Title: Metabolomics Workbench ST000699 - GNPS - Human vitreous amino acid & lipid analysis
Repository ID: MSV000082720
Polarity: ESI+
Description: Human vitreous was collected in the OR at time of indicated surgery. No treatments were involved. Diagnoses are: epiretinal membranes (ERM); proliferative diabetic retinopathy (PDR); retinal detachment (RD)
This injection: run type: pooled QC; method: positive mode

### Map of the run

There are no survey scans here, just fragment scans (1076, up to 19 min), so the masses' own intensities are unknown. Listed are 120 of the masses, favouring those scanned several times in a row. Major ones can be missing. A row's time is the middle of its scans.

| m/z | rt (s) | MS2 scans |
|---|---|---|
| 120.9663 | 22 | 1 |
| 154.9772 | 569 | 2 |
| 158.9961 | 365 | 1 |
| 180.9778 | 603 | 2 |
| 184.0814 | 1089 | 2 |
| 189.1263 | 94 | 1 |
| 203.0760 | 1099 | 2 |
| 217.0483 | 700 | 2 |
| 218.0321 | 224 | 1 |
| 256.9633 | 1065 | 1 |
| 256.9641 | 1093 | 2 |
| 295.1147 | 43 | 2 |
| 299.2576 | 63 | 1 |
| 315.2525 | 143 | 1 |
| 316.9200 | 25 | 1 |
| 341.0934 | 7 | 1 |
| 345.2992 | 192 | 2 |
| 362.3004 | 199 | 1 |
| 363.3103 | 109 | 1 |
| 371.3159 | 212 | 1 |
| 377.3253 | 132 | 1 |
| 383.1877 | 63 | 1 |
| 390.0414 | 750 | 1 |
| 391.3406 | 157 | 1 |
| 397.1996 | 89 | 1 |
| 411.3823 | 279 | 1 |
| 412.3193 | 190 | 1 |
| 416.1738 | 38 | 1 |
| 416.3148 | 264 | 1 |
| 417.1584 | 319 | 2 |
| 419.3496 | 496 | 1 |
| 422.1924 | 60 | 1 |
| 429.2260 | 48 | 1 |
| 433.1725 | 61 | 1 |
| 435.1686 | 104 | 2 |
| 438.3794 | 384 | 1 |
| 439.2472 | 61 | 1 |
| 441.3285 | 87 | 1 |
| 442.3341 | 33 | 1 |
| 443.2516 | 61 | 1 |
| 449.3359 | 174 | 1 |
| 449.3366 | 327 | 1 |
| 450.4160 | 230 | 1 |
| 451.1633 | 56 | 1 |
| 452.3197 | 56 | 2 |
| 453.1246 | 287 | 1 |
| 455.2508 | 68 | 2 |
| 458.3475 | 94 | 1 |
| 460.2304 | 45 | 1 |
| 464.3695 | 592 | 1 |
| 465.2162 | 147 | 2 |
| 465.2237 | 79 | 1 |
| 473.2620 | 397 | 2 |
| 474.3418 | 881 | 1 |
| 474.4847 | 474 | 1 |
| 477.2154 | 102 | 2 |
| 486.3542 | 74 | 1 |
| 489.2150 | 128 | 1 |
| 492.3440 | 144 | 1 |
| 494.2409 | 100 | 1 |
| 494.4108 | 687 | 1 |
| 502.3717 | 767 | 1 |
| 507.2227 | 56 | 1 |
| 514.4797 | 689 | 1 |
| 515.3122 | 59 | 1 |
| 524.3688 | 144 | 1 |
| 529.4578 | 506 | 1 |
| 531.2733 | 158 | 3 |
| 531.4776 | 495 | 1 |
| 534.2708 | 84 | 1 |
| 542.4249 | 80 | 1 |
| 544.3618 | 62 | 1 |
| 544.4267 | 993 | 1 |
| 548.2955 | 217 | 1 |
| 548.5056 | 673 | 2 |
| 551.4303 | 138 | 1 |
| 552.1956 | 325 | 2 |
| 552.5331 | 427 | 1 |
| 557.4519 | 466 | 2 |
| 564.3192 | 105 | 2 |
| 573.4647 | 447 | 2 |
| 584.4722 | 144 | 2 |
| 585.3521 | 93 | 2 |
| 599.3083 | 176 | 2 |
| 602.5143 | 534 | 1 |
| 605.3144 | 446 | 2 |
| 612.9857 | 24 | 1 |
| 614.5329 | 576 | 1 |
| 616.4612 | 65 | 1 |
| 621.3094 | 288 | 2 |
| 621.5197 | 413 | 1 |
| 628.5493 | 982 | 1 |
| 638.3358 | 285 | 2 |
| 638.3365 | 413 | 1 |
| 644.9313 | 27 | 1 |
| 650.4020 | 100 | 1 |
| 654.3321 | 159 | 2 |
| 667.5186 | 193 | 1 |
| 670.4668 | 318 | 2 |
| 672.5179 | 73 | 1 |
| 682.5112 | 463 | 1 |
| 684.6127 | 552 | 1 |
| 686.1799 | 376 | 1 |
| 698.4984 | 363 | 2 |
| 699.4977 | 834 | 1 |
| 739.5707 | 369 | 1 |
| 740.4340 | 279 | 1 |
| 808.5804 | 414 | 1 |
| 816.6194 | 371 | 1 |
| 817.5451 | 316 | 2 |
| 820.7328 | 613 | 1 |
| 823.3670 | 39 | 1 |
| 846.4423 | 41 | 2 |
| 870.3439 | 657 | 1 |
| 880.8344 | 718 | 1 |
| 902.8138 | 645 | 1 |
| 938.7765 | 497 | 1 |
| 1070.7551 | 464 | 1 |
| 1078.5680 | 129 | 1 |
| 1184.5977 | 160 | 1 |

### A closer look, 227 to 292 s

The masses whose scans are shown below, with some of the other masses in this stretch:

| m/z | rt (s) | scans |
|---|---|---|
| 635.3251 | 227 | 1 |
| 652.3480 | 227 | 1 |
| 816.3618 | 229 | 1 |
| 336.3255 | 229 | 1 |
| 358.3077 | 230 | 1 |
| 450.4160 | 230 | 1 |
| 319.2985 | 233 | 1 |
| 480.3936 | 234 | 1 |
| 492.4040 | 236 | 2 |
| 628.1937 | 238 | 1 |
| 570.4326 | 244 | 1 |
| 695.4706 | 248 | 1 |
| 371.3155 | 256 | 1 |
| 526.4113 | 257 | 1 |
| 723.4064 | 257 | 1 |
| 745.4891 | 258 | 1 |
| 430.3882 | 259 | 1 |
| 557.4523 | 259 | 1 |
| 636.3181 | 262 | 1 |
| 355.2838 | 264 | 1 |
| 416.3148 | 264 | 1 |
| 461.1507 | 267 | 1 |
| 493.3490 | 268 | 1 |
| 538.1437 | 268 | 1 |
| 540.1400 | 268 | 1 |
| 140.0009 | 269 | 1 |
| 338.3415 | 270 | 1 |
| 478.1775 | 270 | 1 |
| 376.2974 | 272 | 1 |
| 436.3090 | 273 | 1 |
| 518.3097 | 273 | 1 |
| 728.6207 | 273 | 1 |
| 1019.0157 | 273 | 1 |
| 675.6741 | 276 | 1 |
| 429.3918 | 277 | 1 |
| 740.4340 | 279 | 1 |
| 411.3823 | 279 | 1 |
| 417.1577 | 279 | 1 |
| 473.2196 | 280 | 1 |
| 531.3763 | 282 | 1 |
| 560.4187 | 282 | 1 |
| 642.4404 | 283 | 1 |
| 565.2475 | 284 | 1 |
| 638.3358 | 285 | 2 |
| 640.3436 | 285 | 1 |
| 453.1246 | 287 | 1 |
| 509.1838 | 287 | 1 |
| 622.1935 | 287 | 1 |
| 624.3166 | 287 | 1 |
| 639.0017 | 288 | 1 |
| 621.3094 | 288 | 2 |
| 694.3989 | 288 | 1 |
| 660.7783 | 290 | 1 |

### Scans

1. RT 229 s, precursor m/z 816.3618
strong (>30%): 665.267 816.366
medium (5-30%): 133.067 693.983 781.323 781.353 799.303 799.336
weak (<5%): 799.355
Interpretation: Precursor loses NH3 to 799.336, H2O + NH3 to 781.323.

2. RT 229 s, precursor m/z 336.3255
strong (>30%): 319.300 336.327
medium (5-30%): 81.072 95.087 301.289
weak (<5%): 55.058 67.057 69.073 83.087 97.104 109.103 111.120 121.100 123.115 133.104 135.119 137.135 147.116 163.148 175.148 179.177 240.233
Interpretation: Ion formula C22H42NO+; adduct and structure open. This scan alone may not settle the call.
Annotated peaks:
  m/z 95.087 C7H11+
  m/z 121.100 C9H13+
  m/z 163.148 C12H19+
  m/z 175.148 C13H19+
  m/z 240.233 C15H30NO+ (loss of C7H12)
  m/z 301.289 C22H37+ (loss of H2O + NH3)
  m/z 319.300 C22H39O+ (loss of NH3)
  m/z 336.327 C22H42NO+ (precursor)

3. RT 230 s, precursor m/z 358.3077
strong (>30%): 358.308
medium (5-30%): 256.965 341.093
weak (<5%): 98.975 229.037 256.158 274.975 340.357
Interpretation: Ion formula C22H41NNaO+; adduct and structure open. This ion alone may not settle the call.

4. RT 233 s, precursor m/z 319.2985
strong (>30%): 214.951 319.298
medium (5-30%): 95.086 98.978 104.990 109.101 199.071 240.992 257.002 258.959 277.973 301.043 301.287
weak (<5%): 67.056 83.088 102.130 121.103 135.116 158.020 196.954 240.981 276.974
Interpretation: Ion formula probably C22H39O+. This scan alone may not settle the call.

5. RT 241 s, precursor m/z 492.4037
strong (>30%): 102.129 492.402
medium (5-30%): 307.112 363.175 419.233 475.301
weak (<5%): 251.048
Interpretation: Low-mass fragments fit 102.129 C6H16N+. Tentative formulas, best first: C30H54NO4+ 0.36.

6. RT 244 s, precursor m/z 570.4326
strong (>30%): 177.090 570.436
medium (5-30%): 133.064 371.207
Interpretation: Tentative formulas, best first: C32H60NO7+ 0.18.

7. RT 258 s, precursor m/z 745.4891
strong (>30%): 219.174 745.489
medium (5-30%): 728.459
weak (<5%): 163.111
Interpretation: Tentatively CC(C)(C)c1cc(Cn2c(=O)n(Cc3cc(C(C)(C)C)c(O)c(C(C)(C)C)c3)c(=O)n(Cc3cc(C(C)(C)C)c(O)c(C(C)(C)C)c3)c2=O)ccc1O (C44H61N3O6, [M+NH4]+). Likely class: Benzene and substituted derivatives.
Chance of each structure for C44H61N3O6 [M+NH4]+:
  CC(C)(C)c1cc(Cn2c(=O)n(Cc3cc(C(C)(C)C)c(O)c(C(C)(C)C)c3)c(=O)n(Cc3cc(C(C)(C)C)c(O)c(C(C)(C)C)c3)c2=O)ccc1O, p=0.67
  other, p=0.33
Annotated peaks:
  m/z 163.111 C11H15O+
  m/z 219.174 C15H23O+
  m/z 728.459 C44H62N3O6+ (loss of NH3)
  m/z 745.489 C44H65N4O6+ (precursor)

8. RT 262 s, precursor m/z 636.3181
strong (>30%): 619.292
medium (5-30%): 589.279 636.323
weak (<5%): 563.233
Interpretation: Precursor loses NH3 to 619.292. Tentative formulas, best first: C33H50NO9S+ 0.11.

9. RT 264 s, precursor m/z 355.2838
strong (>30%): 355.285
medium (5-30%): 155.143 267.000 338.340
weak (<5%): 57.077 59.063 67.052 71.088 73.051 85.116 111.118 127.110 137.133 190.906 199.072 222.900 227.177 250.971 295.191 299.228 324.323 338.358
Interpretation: Ion formula probably C21H39O4+. This spectrum alone may not be enough to confirm it.

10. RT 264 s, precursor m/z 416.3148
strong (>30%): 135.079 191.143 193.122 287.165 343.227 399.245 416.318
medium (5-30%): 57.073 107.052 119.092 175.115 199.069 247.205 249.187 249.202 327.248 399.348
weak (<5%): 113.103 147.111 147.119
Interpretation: C26H42NO3+; most likely C26H38O3 as [M+NH4]+. No structure assigned. Likely class: Benzene and substituted derivatives.
Annotated peaks:
  m/z 135.079 C9H11O+
  m/z 191.143 C13H19O+
  m/z 193.122 C12H17O2+
  m/z 247.205 C17H27O+
  m/z 287.165 C18H23O3+
  m/z 343.227 C22H31O3+ (loss of C4H11N)
  m/z 416.318 C26H42NO3+ (precursor)

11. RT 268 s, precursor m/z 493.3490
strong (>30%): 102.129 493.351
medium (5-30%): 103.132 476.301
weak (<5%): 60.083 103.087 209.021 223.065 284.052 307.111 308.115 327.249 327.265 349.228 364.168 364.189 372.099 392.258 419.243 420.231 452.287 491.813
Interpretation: Ion formula probably C27H50NaO6+. This scan alone may not settle the call.

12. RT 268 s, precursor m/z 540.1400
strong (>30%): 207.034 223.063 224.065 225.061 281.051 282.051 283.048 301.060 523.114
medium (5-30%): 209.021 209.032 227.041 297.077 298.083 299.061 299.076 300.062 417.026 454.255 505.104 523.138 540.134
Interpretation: Precursor loses NH3 to 523.114, H2O + NH3 to 505.104.

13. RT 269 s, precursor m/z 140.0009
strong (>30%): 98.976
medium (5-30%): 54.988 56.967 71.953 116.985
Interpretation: Reads as inorganic or metal-containing ion.

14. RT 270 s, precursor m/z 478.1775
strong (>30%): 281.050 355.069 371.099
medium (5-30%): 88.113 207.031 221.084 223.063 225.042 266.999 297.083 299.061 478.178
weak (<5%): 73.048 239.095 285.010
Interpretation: Low-mass fragments fit 88.113 C5H14N+. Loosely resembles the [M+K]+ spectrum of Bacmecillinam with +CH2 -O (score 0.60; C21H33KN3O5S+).

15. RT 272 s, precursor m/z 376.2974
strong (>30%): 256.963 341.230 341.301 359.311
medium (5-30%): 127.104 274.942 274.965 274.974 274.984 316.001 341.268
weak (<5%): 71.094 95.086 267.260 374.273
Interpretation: Ion formula C22H43KNO+; adduct and structure open. This ion alone may not settle the call. Some main peaks are unassigned, so the spectrum may be mixed.

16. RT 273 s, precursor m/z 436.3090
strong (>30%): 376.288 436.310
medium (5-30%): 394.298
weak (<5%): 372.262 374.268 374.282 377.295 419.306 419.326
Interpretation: Precursor loses C2H2O to 394.298, C2H4O2 to 376.288.

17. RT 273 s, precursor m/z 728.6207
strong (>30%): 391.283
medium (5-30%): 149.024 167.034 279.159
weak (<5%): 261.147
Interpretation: Tentative formulas, best first: C46H82NO5+ 0.45.

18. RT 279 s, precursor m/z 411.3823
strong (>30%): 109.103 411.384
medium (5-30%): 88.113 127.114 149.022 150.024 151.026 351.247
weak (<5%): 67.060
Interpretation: Ion formula probably C26H51O3+. This scan alone may not settle the call.

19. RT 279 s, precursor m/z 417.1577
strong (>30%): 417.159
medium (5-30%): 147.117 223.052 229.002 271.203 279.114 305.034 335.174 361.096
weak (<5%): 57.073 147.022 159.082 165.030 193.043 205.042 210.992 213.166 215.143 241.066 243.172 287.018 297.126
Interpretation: [M+H]+ of C19H30O6P2, probably CC(C)(C)c1ccc(OP2OCC3(COP(O)OC3)CO2)c(C(C)(C)C)c1.
Chance of each structure for C19H30O6P2 [M+H]+:
  CC(C)(C)c1ccc(OP2OCC3(COP(O)OC3)CO2)c(C(C)(C)C)c1, p=0.70
  other, p=0.30
Annotated peaks:
  m/z 147.022 C5H8O3P+
  m/z 147.117 C11H15+
  m/z 210.992 C5H9O5P2+ (piece *P1OCC2(CO1)COP(O)OC2)
  m/z 215.143 C15H19O+
  m/z 223.052 C11H12O3P+
  m/z 229.002 C5H11O6P2+ (piece *OP1OCC2(COP(O)OC2)CO1)
  m/z 305.034 C11H15O6P2+
  m/z 361.096 C15H23O6P2+ (loss of C4H8)
  m/z 417.159 C19H31O6P2+ (precursor)

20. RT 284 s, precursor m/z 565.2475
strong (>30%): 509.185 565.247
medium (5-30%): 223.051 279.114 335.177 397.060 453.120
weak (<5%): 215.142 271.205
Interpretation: Ion formula probably C29H43O7P2+.
Annotated peaks:
  m/z 223.051 C11H12O3P+
  m/z 271.205 C19H27O+
  m/z 279.114 C15H20O3P+
  m/z 397.060 C17H19O7P2+
  m/z 453.120 C21H27O7P2+
  m/z 509.185 C25H35O7P2+ (loss of C4H8)
  m/z 565.247 C29H43O7P2+ (precursor)

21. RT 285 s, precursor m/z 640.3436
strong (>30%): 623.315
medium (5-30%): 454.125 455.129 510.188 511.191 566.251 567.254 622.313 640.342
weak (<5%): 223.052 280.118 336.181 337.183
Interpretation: Precursor loses NH3 to 623.315. Tentative formulas, best first: C31H50N3O11+ 0.28.

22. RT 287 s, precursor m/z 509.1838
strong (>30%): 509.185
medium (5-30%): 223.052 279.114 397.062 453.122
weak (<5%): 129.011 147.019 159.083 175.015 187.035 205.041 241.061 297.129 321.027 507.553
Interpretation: Reads as metal adduct ion.

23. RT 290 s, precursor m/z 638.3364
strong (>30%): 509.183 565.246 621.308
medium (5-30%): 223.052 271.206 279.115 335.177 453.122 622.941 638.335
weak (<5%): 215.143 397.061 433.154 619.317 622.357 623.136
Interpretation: Ion formula probably C33H54NO7P2+.
Chance of each structure for C33H50O7P2 [M+NH4]+:
  CC(C)(C)c1ccc(OP2OCC3(CO2)COP(=O)(Oc2ccc(C(C)(C)C)cc2C(C)(C)C)OC3)c(C(C)(C)C)c1, p=0.30
  other, p=0.70
Annotated peaks:
  m/z 215.143 C15H19O+
  m/z 223.052 C11H12O3P+
  m/z 271.206 C19H27O+
  m/z 279.115 C15H20O3P+
  m/z 397.061 C17H19O7P2+
  m/z 453.122 C21H27O7P2+
  m/z 509.183 C25H35O7P2+
  m/z 565.246 C29H43O7P2+ (loss of C4H11N)
  m/z 621.308 C33H51O7P2+ (loss of NH3)
  m/z 638.335 C33H54NO7P2+ (precursor)

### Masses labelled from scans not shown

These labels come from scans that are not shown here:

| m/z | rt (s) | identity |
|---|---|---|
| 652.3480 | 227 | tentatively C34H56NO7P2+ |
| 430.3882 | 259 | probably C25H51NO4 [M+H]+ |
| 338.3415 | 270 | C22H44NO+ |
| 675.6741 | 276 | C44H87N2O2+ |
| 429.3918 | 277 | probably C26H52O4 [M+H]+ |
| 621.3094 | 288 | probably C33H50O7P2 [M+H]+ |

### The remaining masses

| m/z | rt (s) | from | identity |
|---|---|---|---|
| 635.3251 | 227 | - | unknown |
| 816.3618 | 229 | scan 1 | unknown |
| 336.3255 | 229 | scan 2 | probably C22H42NO+ |
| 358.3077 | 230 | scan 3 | probably C22H41NNaO+ |
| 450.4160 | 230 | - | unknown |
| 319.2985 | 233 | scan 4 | tentatively C22H39O+ |
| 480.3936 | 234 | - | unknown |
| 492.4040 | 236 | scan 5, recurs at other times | unknown (perhaps background, or a peak's tail) |
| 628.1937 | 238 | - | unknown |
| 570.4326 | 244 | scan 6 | unknown |
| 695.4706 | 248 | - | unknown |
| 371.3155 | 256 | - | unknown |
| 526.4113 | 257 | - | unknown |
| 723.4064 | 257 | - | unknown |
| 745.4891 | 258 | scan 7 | tentatively CC(C)(C)c1cc(Cn2c(=O)n(Cc3cc(C(C)(C)C)c(O)c(C(C)(C)C)c3)c(=O)n(Cc3cc(C(C)(C)C)c(O)c(C(C)(C)C)c3)c2=O)ccc1O, C44H61N3O6 [M+NH4]+, usually a lab contaminant |
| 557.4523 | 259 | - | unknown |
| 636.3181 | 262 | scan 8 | unknown |
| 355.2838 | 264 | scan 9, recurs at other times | tentatively C21H39O4+ (perhaps background, or a peak's tail) |
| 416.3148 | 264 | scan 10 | probably C26H38O3 [M+NH4]+ |
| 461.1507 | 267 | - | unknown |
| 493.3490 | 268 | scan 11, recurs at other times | tentatively C27H50NaO6+ (perhaps background, or a peak's tail) |
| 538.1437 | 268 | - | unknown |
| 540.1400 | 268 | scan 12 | unknown |
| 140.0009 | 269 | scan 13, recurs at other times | probably an inorganic or metal-containing ion (perhaps background, or a peak's tail) |
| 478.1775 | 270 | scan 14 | unknown |
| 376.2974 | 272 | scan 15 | probably C22H43KNO+ (the spectrum may be mixed) |
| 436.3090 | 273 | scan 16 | unknown |
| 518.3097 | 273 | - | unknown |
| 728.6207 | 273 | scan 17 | unknown |
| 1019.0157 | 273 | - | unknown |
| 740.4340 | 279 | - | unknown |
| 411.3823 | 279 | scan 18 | tentatively C26H51O3+ |
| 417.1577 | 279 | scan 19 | likely CC(C)(C)c1ccc(OP2OCC3(COP(O)OC3)CO2)c(C(C)(C)C)c1, C19H30O6P2 [M+H]+, usually a lab contaminant |
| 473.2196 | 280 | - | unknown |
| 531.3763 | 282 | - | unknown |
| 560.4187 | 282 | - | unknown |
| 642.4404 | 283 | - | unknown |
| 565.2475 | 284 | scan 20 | tentatively C29H43O7P2+ |
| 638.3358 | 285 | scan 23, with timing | probably [M+NH4]+ of the molecule that gives 621.3094 (C33H50O7P2) |
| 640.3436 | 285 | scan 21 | unknown |
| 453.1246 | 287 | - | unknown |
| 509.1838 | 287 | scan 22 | probably a metal adduct ion |
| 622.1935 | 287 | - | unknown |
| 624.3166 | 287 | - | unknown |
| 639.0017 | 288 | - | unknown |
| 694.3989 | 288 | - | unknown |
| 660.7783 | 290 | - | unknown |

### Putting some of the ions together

- At 288 s, 2 masses probably come from one molecule, C33H50O7P2: 621.3094 [M+H]+ and 638.3358 [M+NH4]+.